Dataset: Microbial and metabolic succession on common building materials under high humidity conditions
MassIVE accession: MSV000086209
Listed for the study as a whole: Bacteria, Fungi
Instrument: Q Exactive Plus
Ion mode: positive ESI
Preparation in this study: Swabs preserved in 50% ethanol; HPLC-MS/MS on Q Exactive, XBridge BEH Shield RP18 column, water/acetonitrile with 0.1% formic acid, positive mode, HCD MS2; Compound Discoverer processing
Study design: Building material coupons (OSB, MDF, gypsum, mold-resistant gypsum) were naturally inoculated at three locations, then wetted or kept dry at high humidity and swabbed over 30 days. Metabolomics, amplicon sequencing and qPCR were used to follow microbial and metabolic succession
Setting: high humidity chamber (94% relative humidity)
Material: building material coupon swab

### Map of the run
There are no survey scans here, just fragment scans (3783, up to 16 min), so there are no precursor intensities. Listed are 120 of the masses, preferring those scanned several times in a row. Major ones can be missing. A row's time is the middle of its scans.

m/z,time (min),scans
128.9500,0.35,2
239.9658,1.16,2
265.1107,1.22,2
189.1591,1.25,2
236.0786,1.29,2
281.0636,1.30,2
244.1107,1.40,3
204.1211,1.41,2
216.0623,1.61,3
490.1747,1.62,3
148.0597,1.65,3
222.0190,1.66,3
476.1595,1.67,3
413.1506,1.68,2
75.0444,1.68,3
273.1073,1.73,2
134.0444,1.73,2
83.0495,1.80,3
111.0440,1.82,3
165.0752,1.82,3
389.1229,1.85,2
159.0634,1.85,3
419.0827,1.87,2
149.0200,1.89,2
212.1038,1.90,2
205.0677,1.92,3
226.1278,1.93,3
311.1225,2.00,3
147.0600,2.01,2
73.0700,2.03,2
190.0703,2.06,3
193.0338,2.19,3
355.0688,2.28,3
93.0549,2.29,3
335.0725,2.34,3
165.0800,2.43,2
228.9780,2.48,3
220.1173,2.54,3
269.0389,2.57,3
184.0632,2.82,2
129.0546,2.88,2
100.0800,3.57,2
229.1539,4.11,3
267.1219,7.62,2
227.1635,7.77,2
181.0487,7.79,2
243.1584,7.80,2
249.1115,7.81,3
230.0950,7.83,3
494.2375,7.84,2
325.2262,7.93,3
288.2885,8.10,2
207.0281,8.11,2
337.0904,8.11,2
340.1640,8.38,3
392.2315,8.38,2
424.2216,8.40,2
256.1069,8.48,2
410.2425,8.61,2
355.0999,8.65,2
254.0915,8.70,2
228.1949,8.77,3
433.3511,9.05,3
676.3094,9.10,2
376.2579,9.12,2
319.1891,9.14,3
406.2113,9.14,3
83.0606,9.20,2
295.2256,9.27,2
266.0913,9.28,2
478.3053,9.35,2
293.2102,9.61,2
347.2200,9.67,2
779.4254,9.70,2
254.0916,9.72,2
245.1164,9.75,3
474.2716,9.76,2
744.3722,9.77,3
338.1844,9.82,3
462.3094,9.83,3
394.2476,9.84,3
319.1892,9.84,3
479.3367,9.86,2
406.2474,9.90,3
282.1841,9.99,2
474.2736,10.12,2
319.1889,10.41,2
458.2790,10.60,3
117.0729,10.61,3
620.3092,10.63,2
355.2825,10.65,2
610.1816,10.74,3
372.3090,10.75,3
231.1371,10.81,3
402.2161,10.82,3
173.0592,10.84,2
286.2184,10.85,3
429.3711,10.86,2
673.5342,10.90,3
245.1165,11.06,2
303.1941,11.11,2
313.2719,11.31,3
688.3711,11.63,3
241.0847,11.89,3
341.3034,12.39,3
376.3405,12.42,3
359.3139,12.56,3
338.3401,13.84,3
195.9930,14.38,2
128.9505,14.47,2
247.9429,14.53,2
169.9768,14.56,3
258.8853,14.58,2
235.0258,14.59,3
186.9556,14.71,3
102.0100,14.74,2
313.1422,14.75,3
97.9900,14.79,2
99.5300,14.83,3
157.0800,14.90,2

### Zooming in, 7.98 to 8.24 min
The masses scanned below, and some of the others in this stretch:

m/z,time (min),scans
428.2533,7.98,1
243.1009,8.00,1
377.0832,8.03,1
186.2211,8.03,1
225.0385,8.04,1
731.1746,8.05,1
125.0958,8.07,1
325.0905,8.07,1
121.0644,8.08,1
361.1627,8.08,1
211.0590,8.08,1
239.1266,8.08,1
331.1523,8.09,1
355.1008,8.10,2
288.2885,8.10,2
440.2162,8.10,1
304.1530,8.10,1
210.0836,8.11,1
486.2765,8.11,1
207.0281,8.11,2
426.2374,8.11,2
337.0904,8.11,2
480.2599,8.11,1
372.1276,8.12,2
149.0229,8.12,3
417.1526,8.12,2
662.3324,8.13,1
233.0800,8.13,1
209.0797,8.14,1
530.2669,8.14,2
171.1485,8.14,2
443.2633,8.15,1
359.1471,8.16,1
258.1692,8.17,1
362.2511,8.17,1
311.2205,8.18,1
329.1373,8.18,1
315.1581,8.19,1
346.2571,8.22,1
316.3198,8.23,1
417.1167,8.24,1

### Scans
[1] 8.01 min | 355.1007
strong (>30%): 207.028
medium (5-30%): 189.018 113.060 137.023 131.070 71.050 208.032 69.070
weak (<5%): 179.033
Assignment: C16H19O9+; most likely C16H18O9 as [M+H]+. No structure assigned. (p = 0.96).
Fragment ions: m/z 207.028 C10H7O5+ (C6H12O4 lost); m/z 179.033 C9H7O4+ (C7H12O5 lost); m/z 137.023 C7H5O3+; m/z 131.070 C6H11O3+; m/z 113.060 C6H9O2+; m/z 71.050 C4H7O+; m/z 69.070 C5H9+

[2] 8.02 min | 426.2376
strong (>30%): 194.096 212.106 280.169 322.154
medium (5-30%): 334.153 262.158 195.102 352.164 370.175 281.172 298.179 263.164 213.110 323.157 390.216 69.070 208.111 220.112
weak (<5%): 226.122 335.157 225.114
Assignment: C24H32N3O4+; most likely C24H31N3O4 as [M+H]+. No structure assigned. (p = 0.98). Likely class: Carboxylic acids and derivatives.
Fragment ions: m/z 390.216 C24H28N3O2+ (2 H2O lost); m/z 370.175 C20H24N3O4+ (C4H8 lost); m/z 352.164 C20H22N3O3+ (C4H10O lost); m/z 322.154 C19H20N3O2+ (C5H12O2 lost); m/z 298.179 C19H24NO2+ (C5H8N2O2 lost); m/z 280.169 C19H22NO+ (C5H10N2O3 lost); m/z 262.158 C19H20N+ (C5H12N2O4 lost); m/z 226.122 C15H16NO+; m/z 220.112 C16H14N+; m/z 212.106 C14H14NO+; m/z 208.111 C15H14N+; m/z 194.096 C14H12N+; m/z 69.070 C5H9+

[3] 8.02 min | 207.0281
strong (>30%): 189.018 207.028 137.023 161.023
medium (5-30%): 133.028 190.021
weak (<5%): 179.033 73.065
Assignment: Composition C10H7O5+; not identified further. (p = 1.00).
Fragment ions: m/z 207.028 precursor; m/z 179.033 C9H7O4+ (CO lost); m/z 161.023 C9H5O3+ (CH2O2 lost); m/z 137.023 C7H5O3+ (C3H2O2 lost); m/z 133.028 C8H5O2+ (C2H2O3 lost)

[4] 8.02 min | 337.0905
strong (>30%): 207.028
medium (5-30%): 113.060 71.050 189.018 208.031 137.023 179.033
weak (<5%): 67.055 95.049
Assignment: Comes out with scan 1, and together they fit one molecule, C16H18O9, as [M+H]+ there and [M+H-H2O]+ here. That would make the ion C16H17O8+.
Fragment ions: m/z 207.028 C10H7O5+ (C6H10O3 lost); m/z 179.033 C9H7O4+ (C7H10O4 lost); m/z 137.023 C7H5O3+; m/z 113.060 C6H9O2+; m/z 71.050 C4H7O+; m/z 67.055 C5H7+

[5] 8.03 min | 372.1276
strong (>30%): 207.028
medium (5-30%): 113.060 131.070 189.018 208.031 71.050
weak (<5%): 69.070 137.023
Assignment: Appears at about the same time as scan 1, and the two masses fit one molecule, C16H18O9, as [M+H]+ there and [M+NH4]+ here. So this ion is probably C16H22NO9+.
Fragment ions: m/z 207.028 C10H7O5+ (C6H15NO4 lost); m/z 131.070 C6H11O3+; m/z 113.060 C6H9O2+; m/z 71.050 C4H7O+

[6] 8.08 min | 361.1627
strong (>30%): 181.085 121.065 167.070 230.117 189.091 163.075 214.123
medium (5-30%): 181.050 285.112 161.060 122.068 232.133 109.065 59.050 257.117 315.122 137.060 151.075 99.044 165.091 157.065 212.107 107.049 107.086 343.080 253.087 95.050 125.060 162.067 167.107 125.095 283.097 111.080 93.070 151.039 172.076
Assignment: Composition C20H25O6+; not identified further. (p = 1.00).
Fragment ions: m/z 315.122 C18H19O5+ (C2H6O lost); m/z 285.112 C17H17O4+ (C3H8O2 lost); m/z 283.097 C17H15O4+; m/z 257.117 C16H17O3+ (C4H8O3 lost); m/z 189.091 C12H13O2+ (C8H12O4 lost); m/z 181.085 C10H13O3+ (C10H12O3 lost); m/z 181.050 C9H9O4+ (C11H16O2 lost); m/z 167.107 C10H15O2+ (C10H10O4 lost); m/z 167.070 C9H11O3+ (C11H14O3 lost); m/z 165.091 C10H13O2+ (C10H12O4 lost); m/z 163.075 C10H11O2+ (C10H14O4 lost); m/z 161.060 C10H9O2+; m/z 157.065 C11H9O+; m/z 151.075 C9H11O2+; m/z 151.039 C8H7O3+; m/z 137.060 C8H9O2+; m/z 125.095 C8H13O+; m/z 125.060 C7H9O2+; m/z 121.065 C8H9O+; m/z 111.080 C7H11O+; m/z 109.065 C7H9O+; m/z 107.086 C8H11+; m/z 107.049 C7H7O+; m/z 99.044 C5H7O2+; m/z 95.050 C6H7O+; m/z 93.070 C7H9+; m/z 59.050 C3H7O+

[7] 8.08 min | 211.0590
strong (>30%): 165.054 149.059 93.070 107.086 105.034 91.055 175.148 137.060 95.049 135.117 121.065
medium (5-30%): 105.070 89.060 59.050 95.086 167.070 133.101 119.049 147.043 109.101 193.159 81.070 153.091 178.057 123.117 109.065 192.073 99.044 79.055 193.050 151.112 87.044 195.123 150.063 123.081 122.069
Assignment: C10H11O5+; most likely C10H10O5 as [M+H]+. No structure assigned. (p = 0.95).
Fragment ions: m/z 193.050 C10H9O4+ (H2O lost); m/z 167.070 C9H11O3+ (CO2 lost); m/z 165.054 C9H9O3+ (CH2O2 lost); m/z 149.059 C9H9O2+ (CH2O3 lost); m/z 147.043 C9H7O2+ (CH2O2 + H2O lost); m/z 137.060 C8H9O2+ (C2H2O3 lost); m/z 123.081 C8H11O+ (C2O4 lost); m/z 121.065 C8H9O+ (C2H2O4 lost); m/z 119.049 C8H7O+ (C2H4O4 lost); m/z 109.065 C7H9O+ (C3H2O4 lost); m/z 105.070 C8H9+ (C2H2O5 lost); m/z 105.034 C7H5O+ (C3H6O4 lost); m/z 99.044 C5H7O2+ (C5H4O3 lost); m/z 95.086 C7H11+ (C3O5 lost); m/z 95.049 C6H7O+ (C4H4O4 lost); m/z 93.070 C7H9+ (C3H2O5 lost); m/z 91.055 C7H7+ (C3H4O5 lost); m/z 87.044 C4H7O2+ (C6H4O3 lost); m/z 81.070 C6H9+ (C4H2O5 lost); m/z 79.055 C6H7+ (C4H4O5 lost); m/z 59.050 C3H7O+ (C7H4O4 lost)

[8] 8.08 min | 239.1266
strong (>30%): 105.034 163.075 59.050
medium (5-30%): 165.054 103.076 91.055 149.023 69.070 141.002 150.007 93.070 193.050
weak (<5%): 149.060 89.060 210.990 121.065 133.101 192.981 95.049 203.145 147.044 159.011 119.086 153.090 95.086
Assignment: C13H19O4+; most likely C13H18O4 as [M+H]+. No structure assigned. (p = 0.95).
Candidates for C13H18O4 [M+H]+, with the chance of each: 0.14 2-[2-(2-methoxyethoxy)ethoxy]-1-phenylethanone, COCCOCCOCC(=O)c1ccccc1; 0.09 1-(2-hydroxypropoxy)propan-2-yl benzoate, CC(O)COCC(C)OC(=O)c1ccccc1; 0.77 other
Fragment ions: m/z 165.054 C9H9O3+ (C4H10O lost); m/z 163.075 C10H11O2+ (C3H8O2 lost); m/z 149.060 C9H9O2+ (C4H10O2 lost); m/z 133.101 C10H13+ (C3H6O4 lost); m/z 121.065 C8H9O+ (C5H10O3 lost); m/z 105.034 C7H5O+ (C6H14O3 lost); m/z 103.076 C5H11O2+ (C8H8O2 lost); m/z 95.049 C6H7O+ (C7H12O3 lost); m/z 93.070 C7H9+ (C6H10O4 lost); m/z 91.055 C7H7+ (C6H12O4 lost); m/z 89.060 C4H9O2+ (C9H10O2 lost); m/z 69.070 C5H9+ (C8H10O4 lost); m/z 59.050 C3H7O+ (C10H12O3 lost)

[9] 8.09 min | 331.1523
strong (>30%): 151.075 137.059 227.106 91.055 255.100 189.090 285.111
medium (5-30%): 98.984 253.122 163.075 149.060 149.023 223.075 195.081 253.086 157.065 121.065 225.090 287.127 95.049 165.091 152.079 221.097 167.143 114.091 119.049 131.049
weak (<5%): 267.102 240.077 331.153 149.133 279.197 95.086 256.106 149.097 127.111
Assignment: C19H23O5+; most likely C19H22O5 as [M+H]+. No structure assigned. (p = 0.94).
Fragment ions: m/z 331.153 precursor; m/z 287.127 C17H19O4+ (C2H4O lost); m/z 285.111 C17H17O4+ (C2H6O lost); m/z 267.102 C17H15O3+; m/z 255.100 C16H15O3+ (C3H8O2 lost); m/z 253.122 C17H17O2+ (C2H6O3 lost); m/z 253.086 C16H13O3+; m/z 227.106 C15H15O2+ (C4H8O3 lost); m/z 225.090 C15H13O2+ (C4H10O3 lost); m/z 221.097 C16H13O+; m/z 195.081 C14H11O+ (C5H12O4 lost); m/z 189.090 C12H13O2+ (C7H10O3 lost); m/z 167.143 C11H19O+ (C8H4O4 lost); m/z 165.091 C10H13O2+ (C9H10O3 lost); m/z 163.075 C10H11O2+ (C9H12O3 lost); m/z 157.065 C11H9O+ (C8H14O4 lost); m/z 151.075 C9H11O2+ (C10H12O3 lost); m/z 149.133 C11H17+ (C8H6O5 lost); m/z 149.097 C10H13O+ (C9H10O4 lost); m/z 149.060 C9H9O2+ (C10H14O3 lost); m/z 149.023 C8H5O3+ (C11H18O2 lost); m/z 137.059 C8H9O2+ (C11H14O3 lost); m/z 131.049 C9H7O+; m/z 127.111 C8H15O+; m/z 121.065 C8H9O+; m/z 119.049 C8H7O+; m/z 95.086 C7H11+; m/z 95.049 C6H7O+; m/z 91.055 C7H7+

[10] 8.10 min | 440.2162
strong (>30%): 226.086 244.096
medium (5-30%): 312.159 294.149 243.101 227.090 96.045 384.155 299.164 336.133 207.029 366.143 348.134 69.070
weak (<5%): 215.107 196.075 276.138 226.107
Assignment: Composition C24H30N3O5+; not identified further. (p = 0.95).
Fragment ions: m/z 384.155 C20H22N3O5+ (C4H8 lost); m/z 366.143 C20H20N3O4+ (C4H10O lost); m/z 336.133 C19H18N3O3+ (C5H12O2 lost); m/z 312.159 C19H22NO3+ (C5H8N2O2 lost); m/z 299.164 C19H23O3+ (C5H7N3O2 lost); m/z 294.149 C19H20NO2+ (C5H10N2O3 lost); m/z 276.138 C19H18NO+ (C5H12N2O4 lost); m/z 244.096 C14H14NO3+ (C10H16N2O2 lost); m/z 243.101 C15H15O3+ (C9H15N3O2 lost); m/z 226.086 C14H12NO2+; m/z 215.107 C14H15O2+; m/z 207.029 C10H7O5+; m/z 196.075 C13H10NO+; m/z 96.045 C5H6NO+; m/z 69.070 C5H9+

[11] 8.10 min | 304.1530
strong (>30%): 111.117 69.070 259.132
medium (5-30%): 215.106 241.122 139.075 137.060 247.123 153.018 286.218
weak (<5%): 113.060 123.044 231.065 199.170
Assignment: Tentative composition C17H22NO4+. (p = 0.89).
Fragment ions: m/z 259.132 C16H19O3+ (CH3NO lost); m/z 241.122 C16H17O2+ (CH5NO2 lost); m/z 215.106 C14H15O2+ (C3H7NO2 lost); m/z 153.018 C7H5O4+ (C10H17N lost); m/z 139.075 C8H11O2+ (C9H11NO2 lost); m/z 137.060 C8H9O2+ (C9H13NO2 lost); m/z 123.044 C7H7O2+ (C10H15NO2 lost); m/z 113.060 C6H9O2+ (C11H13NO2 lost); m/z 111.117 C8H15+ (C9H7NO4 lost); m/z 69.070 C5H9+

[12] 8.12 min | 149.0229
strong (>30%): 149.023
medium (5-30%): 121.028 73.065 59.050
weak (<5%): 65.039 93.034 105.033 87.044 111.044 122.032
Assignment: Composition C8H5O3+; not identified further. (p = 1.00).
Fragment ions: m/z 149.023 precursor; m/z 121.028 C7H5O2+ (CO lost); m/z 105.033 C7H5O+ (CO2 lost); m/z 93.034 C6H5O+ (C2O2 lost); m/z 65.039 C5H5+ (C3O3 lost)

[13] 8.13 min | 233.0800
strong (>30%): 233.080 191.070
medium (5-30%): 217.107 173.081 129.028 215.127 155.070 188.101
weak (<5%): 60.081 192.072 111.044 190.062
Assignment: C13H13O4+; most likely C13H12O4 as [M+H]+. No structure assigned. (p = 0.91).
Candidates for C13H12O4 [M+H]+, with the chance of each: 0.08 Cassiachromone, CC(=O)Cc1cc(O)cc2oc(C)cc(=O)c12; 0.04 Aloesone, CC(=O)Cc1cc(=O)c2c(C)cc(O)cc2o1; 0.88 other
Fragment ions: m/z 233.080 precursor; m/z 191.070 C11H11O3+ (C2H2O lost)

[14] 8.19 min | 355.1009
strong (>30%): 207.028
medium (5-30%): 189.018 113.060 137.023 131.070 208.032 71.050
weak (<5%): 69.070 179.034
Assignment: C16H19O9+; most likely C16H18O9 as [M+H]+. No structure assigned. (p = 0.96).
Fragment ions: m/z 207.028 C10H7O5+ (C6H12O4 lost); m/z 179.034 C9H7O4+ (C7H12O5 lost); m/z 137.023 C7H5O3+; m/z 131.070 C6H11O3+; m/z 113.060 C6H9O2+; m/z 71.050 C4H7O+; m/z 69.070 C5H9+

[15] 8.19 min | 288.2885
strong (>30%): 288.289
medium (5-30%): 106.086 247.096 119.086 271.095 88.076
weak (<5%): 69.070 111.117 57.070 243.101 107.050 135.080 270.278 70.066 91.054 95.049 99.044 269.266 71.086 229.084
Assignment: Composition C17H38NO2+; not identified further. (p = 0.97).
Fragment ions: m/z 288.289 precursor; m/z 270.278 C17H36NO+ (H2O lost); m/z 111.117 C8H15+; m/z 69.070 C5H9+; m/z 57.070 C4H9+

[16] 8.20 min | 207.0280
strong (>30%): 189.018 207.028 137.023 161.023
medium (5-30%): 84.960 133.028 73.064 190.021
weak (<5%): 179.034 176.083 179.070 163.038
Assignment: Composition C10H7O5+; not identified further. (p = 1.00).
Fragment ions: m/z 207.028 precursor; m/z 179.034 C9H7O4+ (CO lost); m/z 161.023 C9H5O3+ (CH2O2 lost); m/z 137.023 C7H5O3+ (C3H2O2 lost); m/z 133.028 C8H5O2+ (C2H2O3 lost)

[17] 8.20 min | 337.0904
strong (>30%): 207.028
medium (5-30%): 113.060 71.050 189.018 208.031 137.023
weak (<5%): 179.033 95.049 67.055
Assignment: Elutes with scan 1, and the two masses fit one molecule, C16H18O9, as [M+H]+ there and [M+H-H2O]+ here. So this ion is probably C16H17O8+.
Fragment ions: m/z 207.028 C10H7O5+ (C6H10O3 lost); m/z 179.033 C9H7O4+ (C7H10O4 lost); m/z 137.023 C7H5O3+; m/z 113.060 C6H9O2+; m/z 71.050 C4H7O+

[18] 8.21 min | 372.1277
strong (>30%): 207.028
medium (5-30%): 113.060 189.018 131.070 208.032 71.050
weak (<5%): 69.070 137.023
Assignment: Comes out with scan 1, and together they fit one molecule, C16H18O9, as [M+H]+ there and [M+NH4]+ here. That would make the ion C16H22NO9+.
Fragment ions: m/z 207.028 C10H7O5+ (C6H15NO4 lost); m/z 131.070 C6H11O3+; m/z 113.060 C6H9O2+; m/z 71.050 C4H7O+; m/z 69.070 C5H9+

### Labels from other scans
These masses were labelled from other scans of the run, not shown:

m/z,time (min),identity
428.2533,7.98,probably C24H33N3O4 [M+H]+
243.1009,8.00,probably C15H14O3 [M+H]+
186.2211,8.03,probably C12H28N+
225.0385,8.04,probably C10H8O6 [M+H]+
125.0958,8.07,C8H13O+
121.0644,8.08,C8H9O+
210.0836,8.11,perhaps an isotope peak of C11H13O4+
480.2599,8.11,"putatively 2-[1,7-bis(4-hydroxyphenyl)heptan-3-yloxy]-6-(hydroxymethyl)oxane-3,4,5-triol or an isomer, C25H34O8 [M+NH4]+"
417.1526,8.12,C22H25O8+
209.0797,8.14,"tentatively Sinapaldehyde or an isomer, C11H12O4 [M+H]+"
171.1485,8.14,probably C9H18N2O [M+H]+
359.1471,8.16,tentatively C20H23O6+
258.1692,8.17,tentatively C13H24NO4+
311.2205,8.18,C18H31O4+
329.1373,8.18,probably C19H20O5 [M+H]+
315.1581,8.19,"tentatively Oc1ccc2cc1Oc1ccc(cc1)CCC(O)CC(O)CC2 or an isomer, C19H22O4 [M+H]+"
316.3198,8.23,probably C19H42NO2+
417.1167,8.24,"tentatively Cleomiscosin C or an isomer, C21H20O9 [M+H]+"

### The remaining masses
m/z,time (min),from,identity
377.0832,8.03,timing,probably [M+Na]+ of the molecule that gives 355.1008 (C16H18O9)
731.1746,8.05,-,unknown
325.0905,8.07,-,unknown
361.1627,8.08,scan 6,C20H25O6+
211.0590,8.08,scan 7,probably C10H10O5 [M+H]+
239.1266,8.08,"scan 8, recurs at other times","probably C13H18O4 [M+H]+ (perhaps background, or a peak's tail)"
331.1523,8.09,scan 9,probably C19H22O5 [M+H]+
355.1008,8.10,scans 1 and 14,probably C16H18O9 [M+H]+
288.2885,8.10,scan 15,C17H38NO2+
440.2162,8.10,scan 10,C24H30N3O5+
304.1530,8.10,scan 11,tentatively C17H22NO4+
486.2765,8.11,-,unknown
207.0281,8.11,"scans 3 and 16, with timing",probably [M+H-H2O]+ of the molecule that gives 225.0385 (C10H8O6)
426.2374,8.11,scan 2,probably C24H31N3O4 [M+H]+
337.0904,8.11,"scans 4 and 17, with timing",probably [M+H-H2O]+ of the molecule that gives 355.1008 (C16H18O9)
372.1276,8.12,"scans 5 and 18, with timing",probably [M+NH4]+ of the molecule that gives 355.1008 (C16H18O9)
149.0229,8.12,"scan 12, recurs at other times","C8H5O3+ (perhaps background, or a peak's tail)"
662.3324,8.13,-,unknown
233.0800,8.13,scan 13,probably C13H12O4 [M+H]+
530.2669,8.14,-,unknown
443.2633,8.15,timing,probably [M+NH4]+ of the molecule that gives 426.2374 (C24H31N3O4)
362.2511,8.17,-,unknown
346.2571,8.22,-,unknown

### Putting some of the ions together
- At 8.04 min, 2 masses probably come from one molecule, C10H8O6: 225.0385 [M+H]+ and 207.0281 [M+H-H2O]+.
- At 8.10 min, 4 masses probably come from one molecule, C16H18O9: 355.1008 [M+H]+, 377.0832 [M+Na]+, 372.1276 [M+NH4]+ and 337.0904 [M+H-H2O]+.
- At 8.11 min, 2 masses probably come from one molecule, C24H31N3O4: 426.2374 [M+H]+ and 443.2633 [M+NH4]+.